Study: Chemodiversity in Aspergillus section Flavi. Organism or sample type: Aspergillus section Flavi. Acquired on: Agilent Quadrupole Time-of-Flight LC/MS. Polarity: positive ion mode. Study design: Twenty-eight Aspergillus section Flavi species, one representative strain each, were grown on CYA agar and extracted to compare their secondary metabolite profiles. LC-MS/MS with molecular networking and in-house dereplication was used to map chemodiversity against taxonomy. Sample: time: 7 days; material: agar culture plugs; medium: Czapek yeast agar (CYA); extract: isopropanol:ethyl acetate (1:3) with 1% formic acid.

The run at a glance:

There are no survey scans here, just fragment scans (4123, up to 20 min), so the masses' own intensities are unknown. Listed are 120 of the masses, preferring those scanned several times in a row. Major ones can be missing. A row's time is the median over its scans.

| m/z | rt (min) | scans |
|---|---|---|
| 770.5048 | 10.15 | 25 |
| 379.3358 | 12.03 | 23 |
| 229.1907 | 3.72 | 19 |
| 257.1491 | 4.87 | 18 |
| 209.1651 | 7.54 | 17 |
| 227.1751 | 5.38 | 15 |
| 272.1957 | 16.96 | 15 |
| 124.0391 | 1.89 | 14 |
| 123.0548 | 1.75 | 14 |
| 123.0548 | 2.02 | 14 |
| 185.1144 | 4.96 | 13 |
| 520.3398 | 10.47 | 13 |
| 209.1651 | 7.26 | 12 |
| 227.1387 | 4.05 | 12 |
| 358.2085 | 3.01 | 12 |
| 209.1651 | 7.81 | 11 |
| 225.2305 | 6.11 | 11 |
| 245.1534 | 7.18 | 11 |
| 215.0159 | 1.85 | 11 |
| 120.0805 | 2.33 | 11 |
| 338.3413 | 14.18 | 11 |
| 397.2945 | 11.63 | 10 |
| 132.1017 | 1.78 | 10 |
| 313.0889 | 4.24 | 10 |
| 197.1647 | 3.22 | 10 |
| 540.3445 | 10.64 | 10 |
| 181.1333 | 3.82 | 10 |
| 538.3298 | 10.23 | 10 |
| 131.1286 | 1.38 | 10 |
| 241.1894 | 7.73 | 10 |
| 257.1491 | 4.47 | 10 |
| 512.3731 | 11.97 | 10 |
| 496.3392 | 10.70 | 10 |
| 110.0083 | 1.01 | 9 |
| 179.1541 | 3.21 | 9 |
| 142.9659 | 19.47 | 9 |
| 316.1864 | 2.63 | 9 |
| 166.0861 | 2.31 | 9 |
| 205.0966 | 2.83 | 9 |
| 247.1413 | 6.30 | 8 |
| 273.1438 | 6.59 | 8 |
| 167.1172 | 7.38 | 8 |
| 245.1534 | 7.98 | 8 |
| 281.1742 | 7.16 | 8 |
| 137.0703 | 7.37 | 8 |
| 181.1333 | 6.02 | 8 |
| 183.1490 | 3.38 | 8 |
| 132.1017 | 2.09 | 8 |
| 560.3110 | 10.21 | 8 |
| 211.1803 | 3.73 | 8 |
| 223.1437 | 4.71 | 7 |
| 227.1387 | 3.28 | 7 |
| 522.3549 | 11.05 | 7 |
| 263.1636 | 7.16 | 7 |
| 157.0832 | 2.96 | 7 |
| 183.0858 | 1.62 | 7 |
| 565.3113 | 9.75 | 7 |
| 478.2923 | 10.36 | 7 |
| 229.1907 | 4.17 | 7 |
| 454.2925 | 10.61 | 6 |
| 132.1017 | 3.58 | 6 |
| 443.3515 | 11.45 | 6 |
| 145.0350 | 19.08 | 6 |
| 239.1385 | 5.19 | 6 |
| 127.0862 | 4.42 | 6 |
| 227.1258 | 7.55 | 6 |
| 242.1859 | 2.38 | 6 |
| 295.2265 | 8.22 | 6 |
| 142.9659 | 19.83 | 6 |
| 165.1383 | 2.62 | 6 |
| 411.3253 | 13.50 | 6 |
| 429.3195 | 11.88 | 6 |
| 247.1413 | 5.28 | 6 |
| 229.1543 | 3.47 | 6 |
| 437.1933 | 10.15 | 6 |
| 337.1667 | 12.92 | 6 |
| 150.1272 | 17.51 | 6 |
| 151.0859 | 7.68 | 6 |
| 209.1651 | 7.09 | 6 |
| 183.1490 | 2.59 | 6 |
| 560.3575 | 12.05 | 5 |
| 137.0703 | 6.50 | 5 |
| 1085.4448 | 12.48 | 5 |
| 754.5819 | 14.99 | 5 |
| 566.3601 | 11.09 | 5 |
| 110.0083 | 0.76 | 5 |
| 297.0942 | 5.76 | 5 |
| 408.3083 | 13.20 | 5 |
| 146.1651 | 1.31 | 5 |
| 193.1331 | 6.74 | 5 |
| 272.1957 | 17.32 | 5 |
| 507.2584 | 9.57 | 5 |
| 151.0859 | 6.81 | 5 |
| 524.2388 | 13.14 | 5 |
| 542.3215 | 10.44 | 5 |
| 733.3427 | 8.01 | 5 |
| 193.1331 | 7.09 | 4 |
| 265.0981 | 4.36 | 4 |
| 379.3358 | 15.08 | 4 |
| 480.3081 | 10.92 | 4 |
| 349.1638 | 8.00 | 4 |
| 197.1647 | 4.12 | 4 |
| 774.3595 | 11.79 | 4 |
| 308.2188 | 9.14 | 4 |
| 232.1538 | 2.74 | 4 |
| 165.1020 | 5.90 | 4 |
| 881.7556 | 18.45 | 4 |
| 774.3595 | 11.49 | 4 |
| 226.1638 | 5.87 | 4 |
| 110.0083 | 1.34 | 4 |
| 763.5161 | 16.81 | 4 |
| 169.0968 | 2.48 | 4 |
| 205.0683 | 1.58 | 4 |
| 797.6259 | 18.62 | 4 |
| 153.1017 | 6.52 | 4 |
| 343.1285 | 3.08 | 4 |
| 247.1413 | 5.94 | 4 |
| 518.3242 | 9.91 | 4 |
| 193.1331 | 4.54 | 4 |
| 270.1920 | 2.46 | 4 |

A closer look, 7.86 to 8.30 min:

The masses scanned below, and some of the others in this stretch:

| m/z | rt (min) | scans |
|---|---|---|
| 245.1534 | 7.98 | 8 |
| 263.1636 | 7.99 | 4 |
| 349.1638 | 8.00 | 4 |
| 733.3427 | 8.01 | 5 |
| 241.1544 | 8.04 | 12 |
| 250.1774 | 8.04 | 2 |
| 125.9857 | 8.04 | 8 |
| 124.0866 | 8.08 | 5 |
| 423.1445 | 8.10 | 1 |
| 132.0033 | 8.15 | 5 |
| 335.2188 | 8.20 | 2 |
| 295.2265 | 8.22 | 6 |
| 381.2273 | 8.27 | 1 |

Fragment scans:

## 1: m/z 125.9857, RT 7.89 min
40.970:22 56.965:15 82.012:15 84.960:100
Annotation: Reads as inorganic or metal-containing ion.

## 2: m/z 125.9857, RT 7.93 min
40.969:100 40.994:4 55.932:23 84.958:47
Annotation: Reads as inorganic or metal-containing ion.

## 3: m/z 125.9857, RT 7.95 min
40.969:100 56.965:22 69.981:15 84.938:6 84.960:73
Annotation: Reads as inorganic or metal-containing ion.

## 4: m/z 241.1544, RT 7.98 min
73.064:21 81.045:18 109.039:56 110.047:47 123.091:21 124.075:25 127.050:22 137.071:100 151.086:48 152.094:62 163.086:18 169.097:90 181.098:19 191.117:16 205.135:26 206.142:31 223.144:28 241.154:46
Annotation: C12H21N2O3+; most likely C12H20N2O3 as [M+H]+. No structure assigned. Class: Diazines.
Ranked candidates for C12H20N2O3 [M+H]+: Neohydroxyaspergillic Acid, CC(C)Cc1ncc(C(O)C(C)C)n(O)c1=O (0.19) | CCC(C)(O)c1cnc(CC(C)C)c(=O)n1O (0.16) | not listed (0.65)
Peak formulas, by exact mass: 73.064 = C4H9O+ | 81.045 = C4H5N2+ | 109.039 = C5H5N2O+ | 110.047 = C5H6N2O+• | 123.091 = C7H11N2+ | 124.075 = C7H10NO+ | 127.050 = C5H7N2O2+ | 137.071 = C7H9N2O+ | 151.086 = C8H11N2O+ | 152.094 = C8H12N2O+• | 163.086 = C9H11N2O+ | 169.097 = C8H13N2O2+ | 191.117 = C11H15N2O+ | 206.142 = C12H18N2O+• | 223.144 = C12H19N2O2+ | 241.154 = precursor

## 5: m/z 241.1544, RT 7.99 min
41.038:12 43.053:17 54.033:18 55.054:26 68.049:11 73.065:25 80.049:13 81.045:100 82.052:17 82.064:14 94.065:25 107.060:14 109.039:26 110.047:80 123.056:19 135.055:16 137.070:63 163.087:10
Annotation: C12H21N2O3+; most likely C12H20N2O3 as [M+H]+. No structure assigned. Class: Diazines.
Ranked candidates for C12H20N2O3 [M+H]+: CCC(C)(O)c1cnc(CC(C)C)c(=O)n1O (0.23) | Neohydroxyaspergillic Acid, CC(C)Cc1ncc(C(O)C(C)C)n(O)c1=O (0.19) | not listed (0.58)
Peak formulas, by exact mass: 41.038 = C3H5+ | 43.053 = C3H7+ | 54.033 = C3H4N+ | 55.054 = C4H7+ | 68.049 = C4H6N+ | 73.065 = C4H9O+ | 80.049 = C5H6N+ | 81.045 = C4H5N2+ | 94.065 = C6H8N+ | 107.060 = C6H7N2+ | 109.039 = C5H5N2O+ | 110.047 = C5H6N2O+• | 123.056 = C6H7N2O+ | 137.070 = C7H9N2O+ | 163.087 = C9H11N2O+

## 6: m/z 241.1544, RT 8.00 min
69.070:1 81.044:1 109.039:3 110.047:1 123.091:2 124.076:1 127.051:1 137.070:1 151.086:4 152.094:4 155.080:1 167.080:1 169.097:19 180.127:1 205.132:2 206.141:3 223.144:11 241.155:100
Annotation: C12H21N2O3+; most likely C12H20N2O3 as [M+H]+. No structure assigned. Class: Diazines.
Ranked candidates for C12H20N2O3 [M+H]+: CC(C)Cc1ncc(C(O)C(C)C)[n+]([O-])c1O (0.29) | CCC(C)(O)c1cnc(CC(C)C)c(=O)n1O (0.14) | not listed (0.57)
Peak formulas, by exact mass: 69.070 = C5H9+ | 81.044 = C4H5N2+ | 109.039 = C5H5N2O+ | 123.091 = C7H11N2+ | 124.076 = C7H10NO+ | 127.051 = C5H7N2O2+ | 137.070 = C7H9N2O+ | 151.086 = C8H11N2O+ | 152.094 = C8H12N2O+• | 155.080 = C7H11N2O2+ | 167.080 = C8H11N2O2+ | 169.097 = C8H13N2O2+ | 205.132 = C12H17N2O+ | 206.141 = C12H18N2O+• | 223.144 = C12H19N2O2+ | 241.155 = precursor

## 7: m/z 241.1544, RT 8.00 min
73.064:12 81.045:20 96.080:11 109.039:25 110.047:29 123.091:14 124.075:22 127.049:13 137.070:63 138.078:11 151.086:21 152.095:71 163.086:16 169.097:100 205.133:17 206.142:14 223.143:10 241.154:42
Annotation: C12H21N2O3+; most likely C12H20N2O3 as [M+H]+. No structure assigned.
Ranked candidates for C12H20N2O3 [M+H]+: Neohydroxyaspergillic Acid, CC(C)Cc1ncc(C(O)C(C)C)n(O)c1=O (0.19) | CCC(C)(O)c1cnc(CC(C)C)c(=O)n1O (0.16) | not listed (0.65)
Peak formulas, by exact mass: 73.064 = C4H9O+ | 81.045 = C4H5N2+ | 96.080 = C6H10N+ | 109.039 = C5H5N2O+ | 110.047 = C5H6N2O+• | 123.091 = C7H11N2+ | 124.075 = C7H10NO+ | 127.049 = C5H7N2O2+ | 137.070 = C7H9N2O+ | 138.078 = C7H10N2O+• | 151.086 = C8H11N2O+ | 152.095 = C8H12N2O+• | 163.086 = C9H11N2O+ | 169.097 = C8H13N2O2+ | 205.133 = C12H17N2O+ | 206.142 = C12H18N2O+• | 223.143 = C12H19N2O2+ | 241.154 = precursor

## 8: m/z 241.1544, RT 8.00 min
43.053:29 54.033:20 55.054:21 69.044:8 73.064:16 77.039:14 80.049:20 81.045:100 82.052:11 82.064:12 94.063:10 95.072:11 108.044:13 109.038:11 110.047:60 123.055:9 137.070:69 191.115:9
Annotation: C12H21N2O3+; most likely C12H20N2O3 as [M+H]+. No structure assigned. Class: Diazines.
Ranked candidates for C12H20N2O3 [M+H]+: CCC(C)(O)c1cnc(CC(C)C)c(=O)n1O (0.23) | Neohydroxyaspergillic Acid, CC(C)Cc1ncc(C(O)C(C)C)n(O)c1=O (0.19) | not listed (0.58)
Peak formulas, by exact mass: 43.053 = C3H7+ | 54.033 = C3H4N+ | 55.054 = C4H7+ | 69.044 = C3H5N2+ | 73.064 = C4H9O+ | 77.039 = C6H5+ | 80.049 = C5H6N+ | 81.045 = C4H5N2+ | 108.044 = C6H6NO+ | 110.047 = C5H6N2O+• | 123.055 = C6H7N2O+ | 137.070 = C7H9N2O+

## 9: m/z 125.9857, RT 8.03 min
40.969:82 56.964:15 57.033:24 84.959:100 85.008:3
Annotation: Reads as inorganic or metal-containing ion.

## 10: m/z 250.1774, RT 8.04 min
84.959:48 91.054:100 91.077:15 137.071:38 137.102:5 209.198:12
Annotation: Composition C13H25NNaO2+; not identified further. This ion alone may not settle the call. Some main peaks are unassigned, so the spectrum may be mixed.

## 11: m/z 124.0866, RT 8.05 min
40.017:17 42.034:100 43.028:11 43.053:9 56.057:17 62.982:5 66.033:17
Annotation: C6H10N3+; most likely C6H9N3 as [M+H]+. No structure assigned.
Ranked candidates for C6H9N3 [M+H]+: 2-amino-4,6-dimethylpyrimidine, Cc1cc(C)nc(N)n1 (0.33) | 2,4,6-trimethyl-1,3,5-triazine, Cc1nc(C)nc(C)n1 (0.06) | 2,5-dimethylpyrimidin-4-amine, Cc1ncc(C)c(N)n1 (0.05) | not listed (0.56)
Peak formulas, by exact mass: 42.034 = C2H4N+ | 66.033 = C4H4N+

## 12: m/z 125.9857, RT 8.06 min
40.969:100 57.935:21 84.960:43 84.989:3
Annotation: Reads as inorganic or metal-containing ion. This scan alone may not settle the call.

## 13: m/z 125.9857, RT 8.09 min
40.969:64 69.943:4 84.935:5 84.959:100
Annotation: Reads as inorganic or metal-containing ion. This scan alone may not settle the call.

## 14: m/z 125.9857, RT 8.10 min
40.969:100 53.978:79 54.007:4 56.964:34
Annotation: Reads as inorganic or metal-containing ion.

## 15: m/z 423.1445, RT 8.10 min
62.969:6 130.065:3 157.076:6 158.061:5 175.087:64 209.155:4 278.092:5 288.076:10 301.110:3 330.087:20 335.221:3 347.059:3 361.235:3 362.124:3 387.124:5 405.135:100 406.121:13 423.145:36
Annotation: C25H19N4O3+; most likely C25H18N4O3 as [M+H]+. No structure assigned.
Ranked candidates for C25H18N4O3 [M+H]+: Asperlicin E, O=C1c2ccccc2-n2c(nc3ccccc3c2=O)C2CC3(O)c4ccccc4NC3N12 (0.44) | O=C1NC(CC23OC2Nc2ccccc23)c2nc3ccccc3c(=O)n2-c2ccccc21 (0.12) | not listed (0.44)
Peak formulas, by exact mass: 157.076 = C10H9N2+ | 158.061 = C10H8NO+ | 175.087 = C10H11N2O+ | 278.092 = C16H12N3O2+ | 288.076 = C17H10N3O2+ | 330.087 = C19H12N3O3+ | 387.124 = C25H15N4O+ | 405.135 = C25H17N4O2+ | 423.145 = precursor

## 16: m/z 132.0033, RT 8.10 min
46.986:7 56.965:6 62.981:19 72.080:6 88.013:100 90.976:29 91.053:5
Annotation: Reads as inorganic or metal-containing ion. This scan alone may not settle the call.

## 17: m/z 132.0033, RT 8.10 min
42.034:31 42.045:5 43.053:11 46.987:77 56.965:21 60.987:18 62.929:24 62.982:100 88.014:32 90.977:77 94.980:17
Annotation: Reads as inorganic or metal-containing ion.

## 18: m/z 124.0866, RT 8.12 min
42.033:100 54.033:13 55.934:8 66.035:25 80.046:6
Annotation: C6H10N3+; most likely C6H9N3 as [M+H]+. No structure assigned. This scan alone may not settle the call.
Ranked candidates for C6H9N3 [M+H]+: 2,4,6-trimethyl-1,3,5-triazine, Cc1nc(C)nc(C)n1 (0.14) | Cyanomethine, Cc1cc(N)nc(C)n1 (0.08) | 2,5-dimethylpyrimidin-4-amine, Cc1ncc(C)c(N)n1 (0.03) | not listed (0.75)
Peak formulas, by exact mass: 42.033 = C2H4N+ | 54.033 = C3H4N+ | 66.035 = C4H4N+

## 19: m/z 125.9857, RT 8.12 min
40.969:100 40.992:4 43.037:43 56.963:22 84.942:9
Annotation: Reads as inorganic or metal-containing ion. This scan alone may not settle the call.

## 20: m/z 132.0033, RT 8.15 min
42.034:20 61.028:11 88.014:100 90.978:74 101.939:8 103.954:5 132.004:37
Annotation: Reads as inorganic or metal-containing ion. This scan alone may not settle the call.

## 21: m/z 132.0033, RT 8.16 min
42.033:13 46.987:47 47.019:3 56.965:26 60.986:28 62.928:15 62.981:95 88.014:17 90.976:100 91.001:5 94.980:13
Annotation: Reads as inorganic or metal-containing ion.

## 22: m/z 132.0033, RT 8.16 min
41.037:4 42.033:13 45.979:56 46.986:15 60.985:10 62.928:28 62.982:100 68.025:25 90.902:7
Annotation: Reads as inorganic or metal-containing ion.

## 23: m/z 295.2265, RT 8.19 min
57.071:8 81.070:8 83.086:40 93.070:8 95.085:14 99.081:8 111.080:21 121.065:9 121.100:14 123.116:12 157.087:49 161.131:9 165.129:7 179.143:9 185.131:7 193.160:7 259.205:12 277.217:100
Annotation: C18H31O3+; most likely C18H30O3 as [M+H]+. No structure assigned.
Peak formulas, by exact mass: 57.071 = C4H9+ | 81.070 = C6H9+ | 83.086 = C6H11+ | 93.070 = C7H9+ | 95.085 = C7H11+ | 99.081 = C6H11O+ | 111.080 = C7H11O+ | 121.065 = C8H9O+ | 121.100 = C9H13+ | 123.116 = C9H15+ | 161.131 = C12H17+ | 179.143 = C12H19O+ | 259.205 = C18H27O+ | 277.217 = C18H29O2+

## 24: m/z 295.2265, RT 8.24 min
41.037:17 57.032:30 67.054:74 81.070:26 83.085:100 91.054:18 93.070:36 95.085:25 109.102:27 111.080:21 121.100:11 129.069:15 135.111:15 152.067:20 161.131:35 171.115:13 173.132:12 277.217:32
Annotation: Composition C18H31O3+; not identified further.
Peak formulas, by exact mass: 57.032 = C3H5O+ | 67.054 = C5H7+ | 81.070 = C6H9+ | 83.085 = C6H11+ | 91.054 = C7H7+ | 93.070 = C7H9+ | 95.085 = C7H11+ | 109.102 = C8H13+ | 111.080 = C7H11O+ | 121.100 = C9H13+ | 161.131 = C12H17+ | 277.217 = C18H29O2+

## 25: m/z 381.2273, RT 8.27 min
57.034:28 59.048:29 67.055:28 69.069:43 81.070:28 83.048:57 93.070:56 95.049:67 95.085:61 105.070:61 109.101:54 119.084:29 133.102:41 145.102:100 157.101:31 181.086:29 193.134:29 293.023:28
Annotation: Ion formula probably C21H33O6+.
Peak formulas, by exact mass: 57.034 = C3H5O+ | 59.048 = C3H7O+ | 69.069 = C5H9+ | 81.070 = C6H9+ | 83.048 = C5H7O+ | 93.070 = C7H9+ | 95.049 = C6H7O+ | 95.085 = C7H11+ | 105.070 = C8H9+ | 109.101 = C8H13+ | 119.084 = C9H11+ | 145.102 = C11H13+ | 157.101 = C12H13+ | 181.086 = C10H13O3+

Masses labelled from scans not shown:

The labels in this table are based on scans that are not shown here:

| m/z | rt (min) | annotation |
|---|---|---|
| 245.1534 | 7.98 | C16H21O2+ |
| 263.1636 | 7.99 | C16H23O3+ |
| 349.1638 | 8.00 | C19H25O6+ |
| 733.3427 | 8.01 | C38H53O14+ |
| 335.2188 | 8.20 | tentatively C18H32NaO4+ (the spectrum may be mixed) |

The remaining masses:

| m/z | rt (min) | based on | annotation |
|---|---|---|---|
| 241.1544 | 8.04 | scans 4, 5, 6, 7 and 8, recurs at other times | probably C12H20N2O3 [M+H]+ (perhaps background, or a peak's tail) |
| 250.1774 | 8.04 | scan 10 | probably C13H25NNaO2+ (the spectrum may be mixed) |
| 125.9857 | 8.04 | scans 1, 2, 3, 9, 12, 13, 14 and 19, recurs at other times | probably an inorganic or metal-containing ion (perhaps background, or a peak's tail) |
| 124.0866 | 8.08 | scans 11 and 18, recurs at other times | probably C6H9N3 [M+H]+ (perhaps background, or a peak's tail) |
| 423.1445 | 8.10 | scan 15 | probably C25H18N4O3 [M+H]+ |
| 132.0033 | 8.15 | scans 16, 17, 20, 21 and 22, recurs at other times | probably an inorganic or metal-containing ion (perhaps background, or a peak's tail) |
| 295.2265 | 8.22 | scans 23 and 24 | probably C18H30O3 [M+H]+ |
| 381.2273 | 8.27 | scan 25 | tentatively C21H33O6+ |